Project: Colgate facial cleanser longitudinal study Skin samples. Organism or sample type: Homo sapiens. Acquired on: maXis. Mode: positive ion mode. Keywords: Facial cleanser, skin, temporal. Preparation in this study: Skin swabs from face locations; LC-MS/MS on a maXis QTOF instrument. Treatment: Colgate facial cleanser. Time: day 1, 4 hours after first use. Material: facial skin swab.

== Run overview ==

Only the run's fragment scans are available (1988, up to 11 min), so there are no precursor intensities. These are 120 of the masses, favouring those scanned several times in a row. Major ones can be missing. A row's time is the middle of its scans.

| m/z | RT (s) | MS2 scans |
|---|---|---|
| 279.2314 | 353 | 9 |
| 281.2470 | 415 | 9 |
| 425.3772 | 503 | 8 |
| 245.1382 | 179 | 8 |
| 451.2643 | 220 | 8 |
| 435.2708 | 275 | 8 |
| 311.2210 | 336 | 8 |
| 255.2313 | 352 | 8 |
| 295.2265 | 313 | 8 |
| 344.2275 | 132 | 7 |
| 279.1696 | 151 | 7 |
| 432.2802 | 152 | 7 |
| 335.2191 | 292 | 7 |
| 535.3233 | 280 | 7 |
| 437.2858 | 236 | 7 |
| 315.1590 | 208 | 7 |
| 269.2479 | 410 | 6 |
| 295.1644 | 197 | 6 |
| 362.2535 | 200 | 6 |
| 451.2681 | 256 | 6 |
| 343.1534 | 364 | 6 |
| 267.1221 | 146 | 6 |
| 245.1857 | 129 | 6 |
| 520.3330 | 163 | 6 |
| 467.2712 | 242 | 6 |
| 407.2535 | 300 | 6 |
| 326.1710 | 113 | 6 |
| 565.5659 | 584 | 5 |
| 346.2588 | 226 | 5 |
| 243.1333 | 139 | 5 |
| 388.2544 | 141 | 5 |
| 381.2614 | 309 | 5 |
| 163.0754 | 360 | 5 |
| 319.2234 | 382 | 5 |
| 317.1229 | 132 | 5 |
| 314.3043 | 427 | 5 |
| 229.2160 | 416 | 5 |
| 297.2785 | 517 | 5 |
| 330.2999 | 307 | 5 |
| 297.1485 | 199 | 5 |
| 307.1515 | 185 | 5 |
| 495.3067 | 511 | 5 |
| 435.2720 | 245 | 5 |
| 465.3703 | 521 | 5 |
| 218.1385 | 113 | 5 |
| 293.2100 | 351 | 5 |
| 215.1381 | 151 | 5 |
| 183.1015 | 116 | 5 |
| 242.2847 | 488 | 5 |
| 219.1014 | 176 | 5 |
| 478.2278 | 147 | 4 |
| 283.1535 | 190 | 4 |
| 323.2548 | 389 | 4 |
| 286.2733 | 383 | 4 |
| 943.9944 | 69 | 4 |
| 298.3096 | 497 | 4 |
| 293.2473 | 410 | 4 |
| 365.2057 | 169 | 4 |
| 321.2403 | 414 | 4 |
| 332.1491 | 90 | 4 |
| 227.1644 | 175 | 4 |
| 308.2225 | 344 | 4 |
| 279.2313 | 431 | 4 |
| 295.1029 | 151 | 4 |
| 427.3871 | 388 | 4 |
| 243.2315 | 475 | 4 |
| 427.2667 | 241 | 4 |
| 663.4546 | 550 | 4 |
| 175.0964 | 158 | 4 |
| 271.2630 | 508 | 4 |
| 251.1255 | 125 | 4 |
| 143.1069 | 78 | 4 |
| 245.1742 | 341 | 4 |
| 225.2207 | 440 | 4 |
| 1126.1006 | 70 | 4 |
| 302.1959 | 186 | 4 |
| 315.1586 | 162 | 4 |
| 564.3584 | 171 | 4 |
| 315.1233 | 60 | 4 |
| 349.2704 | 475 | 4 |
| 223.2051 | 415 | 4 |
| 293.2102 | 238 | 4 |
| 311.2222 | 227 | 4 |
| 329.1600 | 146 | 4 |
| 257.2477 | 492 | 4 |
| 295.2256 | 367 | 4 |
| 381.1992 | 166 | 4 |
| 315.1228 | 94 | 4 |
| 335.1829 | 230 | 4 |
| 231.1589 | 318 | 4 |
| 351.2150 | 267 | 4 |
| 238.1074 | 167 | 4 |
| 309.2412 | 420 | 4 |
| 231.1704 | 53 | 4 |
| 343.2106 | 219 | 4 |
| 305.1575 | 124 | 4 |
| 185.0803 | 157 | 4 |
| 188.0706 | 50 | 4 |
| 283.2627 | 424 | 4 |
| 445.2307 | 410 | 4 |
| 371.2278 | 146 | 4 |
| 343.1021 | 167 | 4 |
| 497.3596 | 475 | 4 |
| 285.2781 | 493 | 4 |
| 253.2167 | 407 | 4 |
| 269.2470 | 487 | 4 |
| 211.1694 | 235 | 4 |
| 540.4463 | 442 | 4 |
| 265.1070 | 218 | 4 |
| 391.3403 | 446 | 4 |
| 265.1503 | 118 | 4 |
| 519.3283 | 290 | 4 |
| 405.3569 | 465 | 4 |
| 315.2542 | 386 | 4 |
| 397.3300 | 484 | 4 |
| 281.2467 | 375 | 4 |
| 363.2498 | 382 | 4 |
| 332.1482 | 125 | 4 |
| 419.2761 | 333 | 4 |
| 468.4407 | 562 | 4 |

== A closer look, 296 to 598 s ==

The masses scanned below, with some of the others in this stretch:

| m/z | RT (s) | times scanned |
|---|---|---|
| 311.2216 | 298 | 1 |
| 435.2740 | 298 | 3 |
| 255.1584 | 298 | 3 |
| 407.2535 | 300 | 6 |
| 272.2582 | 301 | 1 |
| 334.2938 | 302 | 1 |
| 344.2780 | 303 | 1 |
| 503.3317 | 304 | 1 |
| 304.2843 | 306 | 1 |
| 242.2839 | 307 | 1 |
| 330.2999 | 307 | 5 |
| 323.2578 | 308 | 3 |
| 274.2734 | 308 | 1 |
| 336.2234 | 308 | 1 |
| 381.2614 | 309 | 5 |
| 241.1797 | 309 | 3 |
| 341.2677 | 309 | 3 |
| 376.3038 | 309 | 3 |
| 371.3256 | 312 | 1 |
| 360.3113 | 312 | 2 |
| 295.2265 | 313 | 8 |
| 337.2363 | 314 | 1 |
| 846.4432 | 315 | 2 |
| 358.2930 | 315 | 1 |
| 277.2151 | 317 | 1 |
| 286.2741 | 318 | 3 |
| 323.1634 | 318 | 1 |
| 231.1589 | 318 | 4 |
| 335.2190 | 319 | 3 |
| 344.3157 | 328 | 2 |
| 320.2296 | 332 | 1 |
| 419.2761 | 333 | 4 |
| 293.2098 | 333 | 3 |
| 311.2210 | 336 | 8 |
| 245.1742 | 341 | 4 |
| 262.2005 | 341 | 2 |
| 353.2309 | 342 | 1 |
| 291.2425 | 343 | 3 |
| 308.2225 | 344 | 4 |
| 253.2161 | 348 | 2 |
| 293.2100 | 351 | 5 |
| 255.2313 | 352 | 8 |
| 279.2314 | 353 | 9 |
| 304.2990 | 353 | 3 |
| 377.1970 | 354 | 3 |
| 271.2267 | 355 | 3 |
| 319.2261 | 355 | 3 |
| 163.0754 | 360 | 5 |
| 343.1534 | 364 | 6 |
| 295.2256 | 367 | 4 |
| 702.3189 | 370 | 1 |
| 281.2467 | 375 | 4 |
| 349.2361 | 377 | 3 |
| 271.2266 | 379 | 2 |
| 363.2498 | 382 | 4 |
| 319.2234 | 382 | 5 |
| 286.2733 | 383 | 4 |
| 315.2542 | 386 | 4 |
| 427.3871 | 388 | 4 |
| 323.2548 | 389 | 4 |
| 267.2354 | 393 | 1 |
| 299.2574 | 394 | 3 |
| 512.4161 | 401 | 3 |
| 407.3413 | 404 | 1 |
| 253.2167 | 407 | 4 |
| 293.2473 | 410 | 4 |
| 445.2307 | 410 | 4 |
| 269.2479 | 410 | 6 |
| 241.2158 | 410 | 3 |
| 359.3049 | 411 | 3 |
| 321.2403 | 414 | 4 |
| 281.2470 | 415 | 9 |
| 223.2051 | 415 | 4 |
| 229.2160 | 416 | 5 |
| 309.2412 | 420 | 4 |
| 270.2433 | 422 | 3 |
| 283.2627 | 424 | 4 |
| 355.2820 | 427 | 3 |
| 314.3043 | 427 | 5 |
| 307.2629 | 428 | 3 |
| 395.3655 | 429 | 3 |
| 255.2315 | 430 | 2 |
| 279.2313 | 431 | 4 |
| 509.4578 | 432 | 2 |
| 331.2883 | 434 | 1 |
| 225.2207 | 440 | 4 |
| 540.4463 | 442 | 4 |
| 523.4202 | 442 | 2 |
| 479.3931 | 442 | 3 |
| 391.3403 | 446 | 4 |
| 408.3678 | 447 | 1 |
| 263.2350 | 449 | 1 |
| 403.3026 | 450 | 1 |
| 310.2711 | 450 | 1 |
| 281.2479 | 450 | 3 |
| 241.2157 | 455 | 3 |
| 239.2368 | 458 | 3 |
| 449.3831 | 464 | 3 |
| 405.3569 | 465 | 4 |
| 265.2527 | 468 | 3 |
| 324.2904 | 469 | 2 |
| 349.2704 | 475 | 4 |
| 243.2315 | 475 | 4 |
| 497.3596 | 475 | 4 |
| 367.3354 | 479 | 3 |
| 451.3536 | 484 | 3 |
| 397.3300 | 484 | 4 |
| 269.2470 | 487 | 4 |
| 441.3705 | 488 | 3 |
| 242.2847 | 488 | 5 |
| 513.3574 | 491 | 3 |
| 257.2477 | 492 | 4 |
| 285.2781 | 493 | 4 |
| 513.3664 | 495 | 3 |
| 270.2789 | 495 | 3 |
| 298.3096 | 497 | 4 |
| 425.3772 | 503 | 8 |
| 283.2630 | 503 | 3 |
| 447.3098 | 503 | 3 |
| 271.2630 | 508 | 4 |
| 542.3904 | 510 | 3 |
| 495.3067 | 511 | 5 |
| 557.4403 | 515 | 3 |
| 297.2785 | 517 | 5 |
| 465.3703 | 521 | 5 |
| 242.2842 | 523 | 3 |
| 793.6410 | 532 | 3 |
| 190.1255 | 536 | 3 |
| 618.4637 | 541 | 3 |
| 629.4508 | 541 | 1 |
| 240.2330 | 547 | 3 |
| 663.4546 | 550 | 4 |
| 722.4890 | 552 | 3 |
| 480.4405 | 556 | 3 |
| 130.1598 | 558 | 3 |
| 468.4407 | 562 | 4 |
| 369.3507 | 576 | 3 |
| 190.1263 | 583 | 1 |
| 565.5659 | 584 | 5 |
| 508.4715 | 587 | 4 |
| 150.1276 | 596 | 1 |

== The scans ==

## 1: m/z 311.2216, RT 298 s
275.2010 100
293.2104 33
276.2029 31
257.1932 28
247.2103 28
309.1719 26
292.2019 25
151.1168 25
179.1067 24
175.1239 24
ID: Likely formula C18H30O4 ([M+H]+, ion C18H31O4+). Some main peaks are unassigned, so the spectrum may be mixed.

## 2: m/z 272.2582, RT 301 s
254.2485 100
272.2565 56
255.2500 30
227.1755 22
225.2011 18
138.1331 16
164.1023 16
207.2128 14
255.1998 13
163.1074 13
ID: The ion is C16H34NO2+.

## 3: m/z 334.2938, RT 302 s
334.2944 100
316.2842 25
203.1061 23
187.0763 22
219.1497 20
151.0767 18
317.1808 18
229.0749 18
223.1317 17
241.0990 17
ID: Best ion formula, uncertain: C18H40NO4+. Some main peaks are unassigned, so the spectrum may be mixed.

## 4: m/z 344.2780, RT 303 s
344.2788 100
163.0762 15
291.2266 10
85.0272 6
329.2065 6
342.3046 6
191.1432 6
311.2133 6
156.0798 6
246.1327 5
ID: Best ion formula, uncertain: C19H38NO4+. This scan alone may not settle the call.

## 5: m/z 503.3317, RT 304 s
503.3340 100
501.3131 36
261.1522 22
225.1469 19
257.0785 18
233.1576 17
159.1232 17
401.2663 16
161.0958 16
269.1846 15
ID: Best ion formula, uncertain: C28H48NaO6+. This scan alone may not settle the call.

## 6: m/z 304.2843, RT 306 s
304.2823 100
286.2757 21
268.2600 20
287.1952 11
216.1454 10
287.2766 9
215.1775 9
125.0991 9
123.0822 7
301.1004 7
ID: The ion is C17H38NO3+.

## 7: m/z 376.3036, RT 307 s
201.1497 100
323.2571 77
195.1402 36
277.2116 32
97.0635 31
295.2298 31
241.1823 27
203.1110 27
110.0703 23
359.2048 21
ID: Best ion formula, uncertain: C20H42NO5+. This scan alone may not settle the call. Some main peaks are unassigned, so the spectrum may be mixed.

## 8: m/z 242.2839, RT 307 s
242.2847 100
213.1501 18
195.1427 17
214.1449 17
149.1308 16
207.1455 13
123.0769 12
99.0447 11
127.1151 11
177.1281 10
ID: Best ion formula, uncertain: C16H36N+.

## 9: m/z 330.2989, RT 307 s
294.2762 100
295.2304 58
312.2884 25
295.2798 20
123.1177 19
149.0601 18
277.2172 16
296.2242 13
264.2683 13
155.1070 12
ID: The ion is C19H40NO3+.

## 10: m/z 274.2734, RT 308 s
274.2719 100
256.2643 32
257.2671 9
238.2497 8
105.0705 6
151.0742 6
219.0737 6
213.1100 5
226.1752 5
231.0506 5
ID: Likely formula C16H35NO2 ([M+H]+, ion C16H36NO2+).

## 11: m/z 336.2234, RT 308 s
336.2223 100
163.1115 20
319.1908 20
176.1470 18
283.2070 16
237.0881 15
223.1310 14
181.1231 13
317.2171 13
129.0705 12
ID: Best ion formula, uncertain: C20H31O4+. What was isolated is the M+1 isotope of that ion.

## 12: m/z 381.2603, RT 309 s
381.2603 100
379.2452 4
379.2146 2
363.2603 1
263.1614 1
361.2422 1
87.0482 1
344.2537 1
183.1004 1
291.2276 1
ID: Best ion formula, uncertain: C22H37O5+. This scan alone may not settle the call.

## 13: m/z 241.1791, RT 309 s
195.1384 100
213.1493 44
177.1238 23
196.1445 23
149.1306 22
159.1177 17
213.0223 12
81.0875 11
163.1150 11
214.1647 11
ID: Likely formula C14H24O3 ([M+H]+, ion C14H25O3+). Confidence 0.77.
Annotated peaks: 213.1493: C12H21O3+ (C2H4 lost) | 195.1384: C12H19O2+ (C2H6O lost) | 159.1177: C12H15+

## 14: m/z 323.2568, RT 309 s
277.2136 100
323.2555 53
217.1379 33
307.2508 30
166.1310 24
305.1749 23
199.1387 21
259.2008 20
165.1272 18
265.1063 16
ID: Best ion formula, uncertain: C20H35O3+. Some main peaks are unassigned, so the spectrum may be mixed.

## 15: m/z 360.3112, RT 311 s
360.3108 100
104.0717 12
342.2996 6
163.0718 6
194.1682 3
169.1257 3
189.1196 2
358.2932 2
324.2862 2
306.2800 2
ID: Best ion formula, uncertain: C20H42NO4+. This scan alone may not settle the call.

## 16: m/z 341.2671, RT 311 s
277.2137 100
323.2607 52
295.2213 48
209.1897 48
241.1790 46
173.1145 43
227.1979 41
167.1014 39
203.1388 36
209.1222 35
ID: Best ion formula, uncertain: C20H37O4+. Some main peaks are unassigned, so the spectrum may be mixed.

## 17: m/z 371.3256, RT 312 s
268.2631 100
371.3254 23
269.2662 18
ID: The ion is C21H43N2O3+. Confidence 0.99.
Annotated peaks: 371.3254: C21H43N2O3+ precursor | 268.2631: C17H34NO+ (C4H9NO2 lost)

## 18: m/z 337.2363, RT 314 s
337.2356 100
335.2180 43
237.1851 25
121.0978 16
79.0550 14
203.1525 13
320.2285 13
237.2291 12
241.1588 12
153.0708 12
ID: Best ion formula, uncertain: C20H33O4+.

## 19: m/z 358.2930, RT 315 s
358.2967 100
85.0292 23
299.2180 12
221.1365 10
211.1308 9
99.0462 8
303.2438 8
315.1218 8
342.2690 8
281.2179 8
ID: Best ion formula, uncertain: C20H40NO4+. This scan alone may not settle the call.

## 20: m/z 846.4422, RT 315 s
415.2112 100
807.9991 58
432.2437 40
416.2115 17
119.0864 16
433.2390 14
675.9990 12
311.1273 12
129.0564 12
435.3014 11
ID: Likely formula C24H30O6 ([2M+NH4]+, ion C48H64NO12+). Another ion of the same compound would help confirm this. Confidence 0.80.
Annotated peaks: 435.3014: C33H39+ | 432.2437: C17H38NO11+ | 416.2115: C16H34NO11+ | 415.2112: C24H31O6+ | 311.1273: C19H19O4+ | 119.0864: C9H11+

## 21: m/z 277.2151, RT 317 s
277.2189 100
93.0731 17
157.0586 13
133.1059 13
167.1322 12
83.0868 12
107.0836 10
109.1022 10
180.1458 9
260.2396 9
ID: Small ions: 109.1022 C8H13+. No formula scored well. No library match.

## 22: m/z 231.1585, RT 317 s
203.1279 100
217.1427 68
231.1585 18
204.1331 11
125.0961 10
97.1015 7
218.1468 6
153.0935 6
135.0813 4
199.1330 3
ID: [M+H]+ of C12H22O4; best candidate, uncertain: 9-O-ethyl 1-O-methyl nonanedioate, CCOC(=O)CCCCCCCC(=O)OC. Confidence 0.64. Class: Fatty Acyls.
Annotated peaks: 231.1585: C12H23O4+ precursor | 217.1427: C11H21O4+ (CH2 lost) | 203.1279: C10H19O4+ (C2H4 lost) | 125.0961: C8H13O+ (C4H10O3 lost) | 97.1015: C7H13+ (C5H10O4 lost)
Ranked candidates for C12H22O4 [M+H]+: 9-O-ethyl 1-O-methyl nonanedioate, CCOC(=O)CCCCCCCC(=O)OC: 0.64 | none of these: 0.36

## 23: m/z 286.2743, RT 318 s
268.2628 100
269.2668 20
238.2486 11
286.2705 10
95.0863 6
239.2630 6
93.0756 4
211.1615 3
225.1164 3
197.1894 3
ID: Likely formula C17H35NO2 ([M+H]+, ion C17H36NO2+). This scan alone may not settle the call. Confidence 0.71.
Annotated peaks: 286.2705: C17H36NO2+ precursor | 268.2628: C17H34NO+ (H2O lost) | 95.0863: C7H11+

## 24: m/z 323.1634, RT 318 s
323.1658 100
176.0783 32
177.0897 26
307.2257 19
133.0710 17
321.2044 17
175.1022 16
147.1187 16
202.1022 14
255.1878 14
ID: Best ion formula, uncertain: C16H28NaO3S+. Another ion of the same compound would help confirm this. Some main peaks are unassigned, so the spectrum may be mixed.

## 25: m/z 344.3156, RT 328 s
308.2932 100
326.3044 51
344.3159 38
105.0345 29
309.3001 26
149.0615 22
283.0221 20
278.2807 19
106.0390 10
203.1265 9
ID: The ion is C20H42NO3+. Confidence 0.99.
Annotated peaks: 344.3159: C20H42NO3+ precursor | 326.3044: C20H40NO2+ (H2O lost) | 308.2932: C20H38NO+ (2 H2O lost)

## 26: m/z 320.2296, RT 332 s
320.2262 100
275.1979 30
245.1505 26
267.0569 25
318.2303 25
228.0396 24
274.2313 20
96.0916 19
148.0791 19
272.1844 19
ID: Best ion formula, uncertain: C20H31O3+. What was isolated is the M+1 isotope of that ion.

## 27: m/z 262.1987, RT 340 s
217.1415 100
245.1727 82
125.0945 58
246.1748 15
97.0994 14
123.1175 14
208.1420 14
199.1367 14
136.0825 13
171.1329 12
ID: Best ion formula, uncertain: C13H28NO4+. Another ion of the same compound would help confirm this.

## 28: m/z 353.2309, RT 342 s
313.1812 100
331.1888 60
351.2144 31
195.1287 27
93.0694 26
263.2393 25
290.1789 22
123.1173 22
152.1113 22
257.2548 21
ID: Small ions: 123.1173 C9H15+, 93.0694 C7H9+. No formula scored well. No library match.

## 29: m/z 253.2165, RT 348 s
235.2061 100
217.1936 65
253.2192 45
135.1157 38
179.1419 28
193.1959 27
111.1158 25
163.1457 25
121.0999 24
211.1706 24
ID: The ion is C16H29O2+. Confidence 0.99.
Annotated peaks: 235.2061: C16H27O+ (H2O lost) | 217.1936: C16H25+ (2 H2O lost) | 211.1706: C13H23O2+ (C3H6 lost) | 193.1959: C14H25+ (C2H4O2 lost) | 179.1419: C12H19O+ (C4H10O lost) | 135.1157: C10H15+ (C6H14O2 lost) | 121.0999: C9H13+ (C7H16O2 lost) | 111.1158: C8H15+ (C8H14O2 lost)

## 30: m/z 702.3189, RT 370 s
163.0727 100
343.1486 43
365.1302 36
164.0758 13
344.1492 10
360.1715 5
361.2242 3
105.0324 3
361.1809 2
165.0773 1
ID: Candidate ion formulas, none certain: C31H54NNaO13P+ 0.45. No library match.

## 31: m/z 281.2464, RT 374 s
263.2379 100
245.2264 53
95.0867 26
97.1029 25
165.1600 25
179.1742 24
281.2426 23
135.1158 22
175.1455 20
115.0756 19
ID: The ion is C18H33O2+. Confidence 1.00.
Annotated peaks: 263.2379: C18H31O+ (H2O lost) | 245.2264: C18H29+ (2 H2O lost) | 135.1158: C10H15+ (C8H18O2 lost) | 115.0756: C6H11O2+ (C12H22 lost) | 95.0867: C7H11+ (C11H22O2 lost)

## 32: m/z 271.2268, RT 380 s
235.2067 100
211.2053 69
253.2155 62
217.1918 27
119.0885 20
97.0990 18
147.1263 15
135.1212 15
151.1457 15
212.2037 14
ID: The ion is C16H31O3+. Confidence 0.91.
Annotated peaks: 253.2155: C16H29O2+ (H2O lost) | 235.2067: C16H27O+ (2 H2O lost) | 211.2053: C14H27O+ (C2H4O2 lost)
Ranked candidates for C16H30O3 [M+H]+: 8-Oxohexadecanoic acid, CCCCCCCCC(=O)CCCCCCC(=O)O: 0.07 | 16-oxohexadecanoic acid, O=CCCCCCCCCCCCCCCC(=O)O: 0.05 | none of these: 0.88

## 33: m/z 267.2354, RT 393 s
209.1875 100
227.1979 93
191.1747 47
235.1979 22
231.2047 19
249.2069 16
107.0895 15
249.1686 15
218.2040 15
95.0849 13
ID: No formula scored well. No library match.

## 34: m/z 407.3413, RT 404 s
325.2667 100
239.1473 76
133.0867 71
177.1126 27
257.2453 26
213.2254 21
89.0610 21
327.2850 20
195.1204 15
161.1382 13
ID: Small ions: 161.1382 C6H17N4O+. No formula scored well. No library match.

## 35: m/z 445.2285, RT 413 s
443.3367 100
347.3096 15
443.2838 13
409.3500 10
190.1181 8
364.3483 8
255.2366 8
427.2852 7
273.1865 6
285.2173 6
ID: No formula scored well. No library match.

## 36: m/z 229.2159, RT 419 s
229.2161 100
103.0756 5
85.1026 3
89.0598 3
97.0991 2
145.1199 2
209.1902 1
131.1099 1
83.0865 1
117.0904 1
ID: The ion is C14H29O2+. Confidence 1.00.
Annotated peaks: 229.2161: C14H29O2+ precursor | 117.0904: C6H13O2+ (C8H16 lost) | 103.0756: C5H11O2+ (C9H18 lost) | 83.0865: C6H11+ (C8H18O2 lost)

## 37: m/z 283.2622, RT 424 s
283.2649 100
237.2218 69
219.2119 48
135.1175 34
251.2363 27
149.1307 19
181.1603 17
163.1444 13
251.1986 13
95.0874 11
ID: The ion is C18H35O2+. Confidence 0.98.
Annotated peaks: 283.2649: C18H35O2+ precursor | 251.2363: C17H31O+ (CH4O lost) | 237.2218: C16H29O+ (C2H6O lost) | 219.2119: C16H27+ | 135.1175: C10H15+

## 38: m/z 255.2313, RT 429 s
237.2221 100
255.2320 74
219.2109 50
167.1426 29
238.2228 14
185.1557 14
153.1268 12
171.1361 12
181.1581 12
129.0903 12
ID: The ion is C16H31O2+. Confidence 1.00.
Annotated peaks: 255.2320: C16H31O2+ precursor | 237.2221: C16H29O+ (H2O lost) | 219.2109: C16H27+ (2 H2O lost) | 181.1581: C12H21O+ (C4H10O lost) | 167.1426: C11H19O+ (C5H12O lost) | 153.1268: C10H17O+ (C6H14O lost) | 129.0903: C7H13O2+ (C9H18 lost)

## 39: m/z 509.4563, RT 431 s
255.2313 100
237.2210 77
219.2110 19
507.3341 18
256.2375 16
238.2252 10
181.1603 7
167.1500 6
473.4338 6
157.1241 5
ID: The ion is C32H61O4+. Confidence 0.99.
Annotated peaks: 473.4338: C32H57O2+ (2 H2O lost) | 255.2313: C16H31O2+ | 237.2210: C16H29O+ | 219.2110: C16H27+

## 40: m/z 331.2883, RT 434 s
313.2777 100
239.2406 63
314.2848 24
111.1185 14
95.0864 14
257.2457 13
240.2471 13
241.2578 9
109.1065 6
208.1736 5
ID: Neutral losses: H2O to 313.2777. Small ions: 95.0864 C7H11+. No formula scored well. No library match.

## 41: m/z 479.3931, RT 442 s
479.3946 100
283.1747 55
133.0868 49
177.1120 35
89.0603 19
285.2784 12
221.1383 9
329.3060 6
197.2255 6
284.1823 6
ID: Likely formula C26H54O7 ([M+H]+, ion C26H55O7+). Confidence 0.97.
Annotated peaks: 479.3946: C26H55O7+ precursor | 329.3060: C20H41O3+ (C6H14O4 lost) | 285.2784: C18H37O2+ (C8H18O5 lost) | 283.1747: C12H27O7+ (C14H28 lost) | 197.2255: C14H29+
Ranked candidates for C26H54O7 [M+H]+: 3,6,9,12,15,18-Hexaoxadotriacontan-1-ol, CCCCCCCCCCCCCCOCCOCCOCCOCCOCCOCCO: 0.47 | none of these: 0.53

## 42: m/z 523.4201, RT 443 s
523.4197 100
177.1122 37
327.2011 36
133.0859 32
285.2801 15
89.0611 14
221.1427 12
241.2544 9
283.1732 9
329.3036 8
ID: Likely formula C28H58O8 ([M+H]+, ion C28H59O8+). Confidence 0.92. Class: Organooxygen compounds.
Annotated peaks: 523.4197: C28H59O8+ precursor | 329.3036: C20H41O3+ (C8H18O5 lost) | 327.2011: C14H31O8+ (C14H28 lost) | 285.2801: C18H37O2+ | 283.1732: C12H27O7+
Ranked candidates for C28H58O8 [M+H]+: CCCCCCCCCCCCCCOCCOCCOCCOCCOCCOCCOCCO: 0.45 | none of these: 0.55

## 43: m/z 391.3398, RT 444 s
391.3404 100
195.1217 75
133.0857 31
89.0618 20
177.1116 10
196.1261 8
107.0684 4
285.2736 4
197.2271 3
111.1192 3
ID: Likely formula C22H46O5 ([M+H]+, ion C22H47O5+). Confidence 0.97. Class: Organooxygen compounds.
Annotated peaks: 391.3404: C22H47O5+ precursor | 195.1217: C8H19O5+ (C14H28 lost)
Ranked candidates for C22H46O5 [M+H]+: 2-[2-[2-(2-tetradecoxyethoxy)ethoxy]ethoxy]ethanol, CCCCCCCCCCCCCCOCCOCCOCCOCCO: 0.48 | none of these: 0.52

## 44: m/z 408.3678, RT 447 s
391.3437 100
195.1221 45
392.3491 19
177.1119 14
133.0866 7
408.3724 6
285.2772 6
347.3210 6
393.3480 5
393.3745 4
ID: Appears at about the same time as scan 43, and together they fit one molecule, C22H46O5, as [M+H]+ there and [M+NH4]+ here. So this ion is probably C22H50NO5+.
Annotated peaks: 408.3724: C22H50NO5+ precursor | 391.3437: C22H47O5+ (NH3 lost) | 195.1221: C8H19O5+

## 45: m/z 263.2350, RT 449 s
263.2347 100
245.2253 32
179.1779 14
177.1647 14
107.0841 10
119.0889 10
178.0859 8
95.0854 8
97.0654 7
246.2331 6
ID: Best ion formula, uncertain: C18H31O+. Confidence 0.81.
Annotated peaks: 263.2347: C18H31O+ precursor | 245.2253: C18H29+ (H2O lost) | 179.1779: C13H23+ (C5H8O lost) | 177.1647: C13H21+ (C5H10O lost) | 107.0841: C8H11+ (C10H20O lost) | 97.0654: C6H9O+ (C12H22 lost) | 95.0854: C7H11+ (C11H20O lost)

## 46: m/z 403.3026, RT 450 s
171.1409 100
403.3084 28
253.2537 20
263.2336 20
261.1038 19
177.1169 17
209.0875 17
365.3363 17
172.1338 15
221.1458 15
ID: Best ion formula, uncertain: C22H43O6+. This scan alone may not settle the call. Some main peaks are unassigned, so the spectrum may be mixed.

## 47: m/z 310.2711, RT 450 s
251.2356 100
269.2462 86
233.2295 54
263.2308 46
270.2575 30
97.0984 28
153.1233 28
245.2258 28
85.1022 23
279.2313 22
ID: Best ion formula, uncertain: C19H36NO2+. This scan alone may not settle the call.

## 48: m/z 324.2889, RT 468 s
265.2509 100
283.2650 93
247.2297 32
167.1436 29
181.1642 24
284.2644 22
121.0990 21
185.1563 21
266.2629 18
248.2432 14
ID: The ion is C20H38NO2+. Confidence 0.96.
Annotated peaks: 283.2650: C18H35O2+ (C2H3N lost) | 265.2509: C18H33O+ (C2H5NO lost) | 167.1436: C11H19O+ (C9H19NO lost)

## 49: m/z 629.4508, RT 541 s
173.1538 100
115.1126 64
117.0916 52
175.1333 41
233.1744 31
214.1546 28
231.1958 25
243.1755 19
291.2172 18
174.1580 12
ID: Small ions: 117.0916 C6H13O2+, 115.1126 C7H15O+. No formula scored well. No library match.

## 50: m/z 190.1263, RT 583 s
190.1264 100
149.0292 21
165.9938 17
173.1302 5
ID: Best ion formula, uncertain: C9H20NOS+.

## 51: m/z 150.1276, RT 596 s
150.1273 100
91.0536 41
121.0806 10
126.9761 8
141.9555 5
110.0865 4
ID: The ion is C10H16N+. Confidence 1.00.
Annotated peaks: 150.1273: C10H16N+ precursor | 91.0536: C7H7+ (C3H9N lost)

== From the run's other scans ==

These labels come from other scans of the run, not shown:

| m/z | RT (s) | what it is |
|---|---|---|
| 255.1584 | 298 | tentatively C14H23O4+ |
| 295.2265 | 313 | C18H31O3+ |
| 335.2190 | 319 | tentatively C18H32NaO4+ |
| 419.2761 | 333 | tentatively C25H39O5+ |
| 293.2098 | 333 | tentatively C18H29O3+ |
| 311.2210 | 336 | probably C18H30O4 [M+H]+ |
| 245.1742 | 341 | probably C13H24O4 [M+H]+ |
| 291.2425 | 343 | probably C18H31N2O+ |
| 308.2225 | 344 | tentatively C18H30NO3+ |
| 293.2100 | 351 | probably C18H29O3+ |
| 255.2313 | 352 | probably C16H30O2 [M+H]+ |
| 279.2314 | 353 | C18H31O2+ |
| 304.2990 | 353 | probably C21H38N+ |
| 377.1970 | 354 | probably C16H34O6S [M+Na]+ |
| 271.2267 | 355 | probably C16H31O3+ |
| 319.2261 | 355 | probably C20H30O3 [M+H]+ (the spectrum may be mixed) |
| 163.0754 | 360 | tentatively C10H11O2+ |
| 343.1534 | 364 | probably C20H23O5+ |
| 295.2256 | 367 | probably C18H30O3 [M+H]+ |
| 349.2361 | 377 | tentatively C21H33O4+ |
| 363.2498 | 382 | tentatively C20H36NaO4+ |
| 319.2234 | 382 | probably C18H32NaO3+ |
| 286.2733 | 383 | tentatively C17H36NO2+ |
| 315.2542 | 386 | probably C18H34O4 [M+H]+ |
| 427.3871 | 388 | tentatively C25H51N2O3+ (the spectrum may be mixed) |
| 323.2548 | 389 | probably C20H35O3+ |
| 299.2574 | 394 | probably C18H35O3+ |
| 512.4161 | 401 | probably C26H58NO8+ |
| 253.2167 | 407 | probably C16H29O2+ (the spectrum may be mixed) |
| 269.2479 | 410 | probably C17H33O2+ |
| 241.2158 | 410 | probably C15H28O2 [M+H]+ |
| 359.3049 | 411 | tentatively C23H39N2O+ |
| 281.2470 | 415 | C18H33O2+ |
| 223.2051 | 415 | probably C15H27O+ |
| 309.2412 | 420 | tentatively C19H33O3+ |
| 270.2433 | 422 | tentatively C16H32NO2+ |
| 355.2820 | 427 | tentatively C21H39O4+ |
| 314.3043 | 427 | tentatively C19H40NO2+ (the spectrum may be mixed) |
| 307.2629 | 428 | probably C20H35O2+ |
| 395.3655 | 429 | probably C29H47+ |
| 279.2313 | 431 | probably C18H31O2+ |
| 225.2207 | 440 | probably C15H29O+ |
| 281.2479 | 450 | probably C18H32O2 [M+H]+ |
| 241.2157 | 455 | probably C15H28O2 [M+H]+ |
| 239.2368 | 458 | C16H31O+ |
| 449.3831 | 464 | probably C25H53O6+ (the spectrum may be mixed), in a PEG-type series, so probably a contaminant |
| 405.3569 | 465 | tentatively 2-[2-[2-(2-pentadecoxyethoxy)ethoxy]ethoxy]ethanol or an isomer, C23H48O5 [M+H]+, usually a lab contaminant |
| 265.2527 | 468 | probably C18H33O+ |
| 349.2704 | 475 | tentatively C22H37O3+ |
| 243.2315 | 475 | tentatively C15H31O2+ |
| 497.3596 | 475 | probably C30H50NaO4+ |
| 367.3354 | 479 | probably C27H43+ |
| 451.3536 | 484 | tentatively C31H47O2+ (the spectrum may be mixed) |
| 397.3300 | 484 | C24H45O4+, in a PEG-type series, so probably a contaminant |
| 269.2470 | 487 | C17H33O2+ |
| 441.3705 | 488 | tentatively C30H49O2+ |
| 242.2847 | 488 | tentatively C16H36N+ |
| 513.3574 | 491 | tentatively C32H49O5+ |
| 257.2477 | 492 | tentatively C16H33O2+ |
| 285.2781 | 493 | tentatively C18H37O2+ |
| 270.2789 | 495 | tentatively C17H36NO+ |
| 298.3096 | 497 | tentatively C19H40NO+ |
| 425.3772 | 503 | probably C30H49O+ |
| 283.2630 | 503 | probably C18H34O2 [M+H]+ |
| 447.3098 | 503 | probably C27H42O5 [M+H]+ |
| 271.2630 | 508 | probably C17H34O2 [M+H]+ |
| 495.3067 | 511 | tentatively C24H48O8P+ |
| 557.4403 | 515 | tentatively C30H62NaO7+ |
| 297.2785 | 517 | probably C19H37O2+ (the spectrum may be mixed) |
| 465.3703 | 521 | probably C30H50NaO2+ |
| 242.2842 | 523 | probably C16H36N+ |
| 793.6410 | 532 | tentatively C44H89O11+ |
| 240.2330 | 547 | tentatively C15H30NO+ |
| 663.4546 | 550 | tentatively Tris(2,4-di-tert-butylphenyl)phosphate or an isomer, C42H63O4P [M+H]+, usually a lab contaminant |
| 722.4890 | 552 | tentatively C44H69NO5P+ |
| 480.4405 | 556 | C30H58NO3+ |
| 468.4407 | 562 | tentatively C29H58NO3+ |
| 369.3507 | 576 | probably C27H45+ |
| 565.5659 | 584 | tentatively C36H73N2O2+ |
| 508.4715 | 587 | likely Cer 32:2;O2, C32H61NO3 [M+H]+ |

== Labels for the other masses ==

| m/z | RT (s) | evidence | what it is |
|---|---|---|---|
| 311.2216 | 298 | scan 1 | probably C18H30O4 [M+H]+ (the spectrum may be mixed) |
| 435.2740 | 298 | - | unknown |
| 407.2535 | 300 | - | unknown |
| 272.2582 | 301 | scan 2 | probably C16H34NO2+ |
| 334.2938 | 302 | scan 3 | tentatively C18H40NO4+ (the spectrum may be mixed) |
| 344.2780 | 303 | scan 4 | tentatively C19H38NO4+ |
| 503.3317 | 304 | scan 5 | tentatively C28H48NaO6+ |
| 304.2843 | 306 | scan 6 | probably C17H38NO3+ |
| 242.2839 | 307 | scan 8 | tentatively C16H36N+ |
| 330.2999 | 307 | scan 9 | probably C19H40NO3+ |
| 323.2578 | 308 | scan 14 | tentatively C20H35O3+ (the spectrum may be mixed) |
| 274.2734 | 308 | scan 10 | probably C16H35NO2 [M+H]+ |
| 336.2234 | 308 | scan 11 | perhaps an isotope peak of C20H31O4+ |
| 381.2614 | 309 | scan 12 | tentatively C22H37O5+ |
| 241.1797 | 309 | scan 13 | probably C14H24O3 [M+H]+ |
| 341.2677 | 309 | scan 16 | tentatively C20H37O4+ (the spectrum may be mixed) |
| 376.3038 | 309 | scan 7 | tentatively C20H42NO5+ (the spectrum may be mixed) |
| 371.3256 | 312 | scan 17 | C21H43N2O3+ |
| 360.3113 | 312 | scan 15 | tentatively C20H42NO4+ |
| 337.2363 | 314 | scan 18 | tentatively C20H33O4+ |
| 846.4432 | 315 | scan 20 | probably C24H30O6 [2M+NH4]+ |
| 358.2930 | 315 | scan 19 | tentatively C20H40NO4+ |
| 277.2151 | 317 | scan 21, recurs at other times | unknown (perhaps background, or a peak's tail) |
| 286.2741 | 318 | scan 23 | probably C17H35NO2 [M+H]+ |
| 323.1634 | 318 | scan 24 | tentatively C16H28NaO3S+ (the spectrum may be mixed) |
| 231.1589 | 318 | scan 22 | tentatively 9-O-ethyl 1-O-methyl nonanedioate, C12H22O4 [M+H]+ |
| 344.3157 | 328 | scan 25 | C20H42NO3+ |
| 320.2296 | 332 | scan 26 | perhaps an isotope peak of C20H31O3+ |
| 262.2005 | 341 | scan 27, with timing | probably [M+NH4]+ of the molecule that gives 245.1742 (C13H24O4) |
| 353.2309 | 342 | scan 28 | unknown |
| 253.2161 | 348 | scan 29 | C16H29O2+ |
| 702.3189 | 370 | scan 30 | unknown |
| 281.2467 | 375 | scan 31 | C18H33O2+ |
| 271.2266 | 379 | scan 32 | C16H31O3+ |
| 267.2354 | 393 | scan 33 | unknown |
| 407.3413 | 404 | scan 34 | unknown |
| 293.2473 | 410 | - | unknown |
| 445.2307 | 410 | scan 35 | unknown |
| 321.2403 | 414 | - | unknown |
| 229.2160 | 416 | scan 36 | C14H29O2+ |
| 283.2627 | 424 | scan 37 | C18H35O2+ |
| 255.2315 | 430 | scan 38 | C16H31O2+ |
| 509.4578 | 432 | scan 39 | C32H61O4+ |
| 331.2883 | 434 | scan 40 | unknown |
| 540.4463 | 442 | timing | probably [M+NH4]+ of the molecule that gives 523.4202 (C28H58O8), in a PEG-type series, so probably a contaminant |
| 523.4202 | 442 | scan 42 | probably C28H58O8 [M+H]+, in a PEG-type series, so probably a contaminant |
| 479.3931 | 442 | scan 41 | probably C26H54O7 [M+H]+, in a PEG-type series, so probably a contaminant |
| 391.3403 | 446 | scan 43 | probably C22H46O5 [M+H]+, in a PEG-type series, so probably a contaminant |
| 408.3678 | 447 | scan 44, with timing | probably [M+NH4]+ of the molecule that gives 391.3403 (C22H46O5), in a PEG-type series, so probably a contaminant |
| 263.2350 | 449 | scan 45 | tentatively C18H31O+ |
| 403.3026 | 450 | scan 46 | tentatively C22H43O6+ (the spectrum may be mixed) |
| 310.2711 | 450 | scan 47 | tentatively C19H36NO2+ |
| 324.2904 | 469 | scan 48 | C20H38NO2+ |
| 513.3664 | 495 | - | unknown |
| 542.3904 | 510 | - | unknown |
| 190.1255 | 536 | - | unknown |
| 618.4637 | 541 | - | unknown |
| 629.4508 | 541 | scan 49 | unknown |
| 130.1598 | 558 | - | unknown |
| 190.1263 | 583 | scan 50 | tentatively C9H20NOS+ |
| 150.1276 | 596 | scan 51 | C10H16N+ |

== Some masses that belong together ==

- At 341 s, 2 masses probably come from one molecule, C13H24O4: 245.1742 [M+H]+ and 262.2005 [M+NH4]+.
- At 442 s, 2 masses probably come from one molecule, C28H58O8, in a PEG-type series, so probably a contaminant: 523.4202 [M+H]+ and 540.4463 [M+NH4]+.
- At 446 s, 2 masses probably come from one molecule, C22H46O5, in a PEG-type series, so probably a contaminant: 391.3403 [M+H]+ and 408.3678 [M+NH4]+.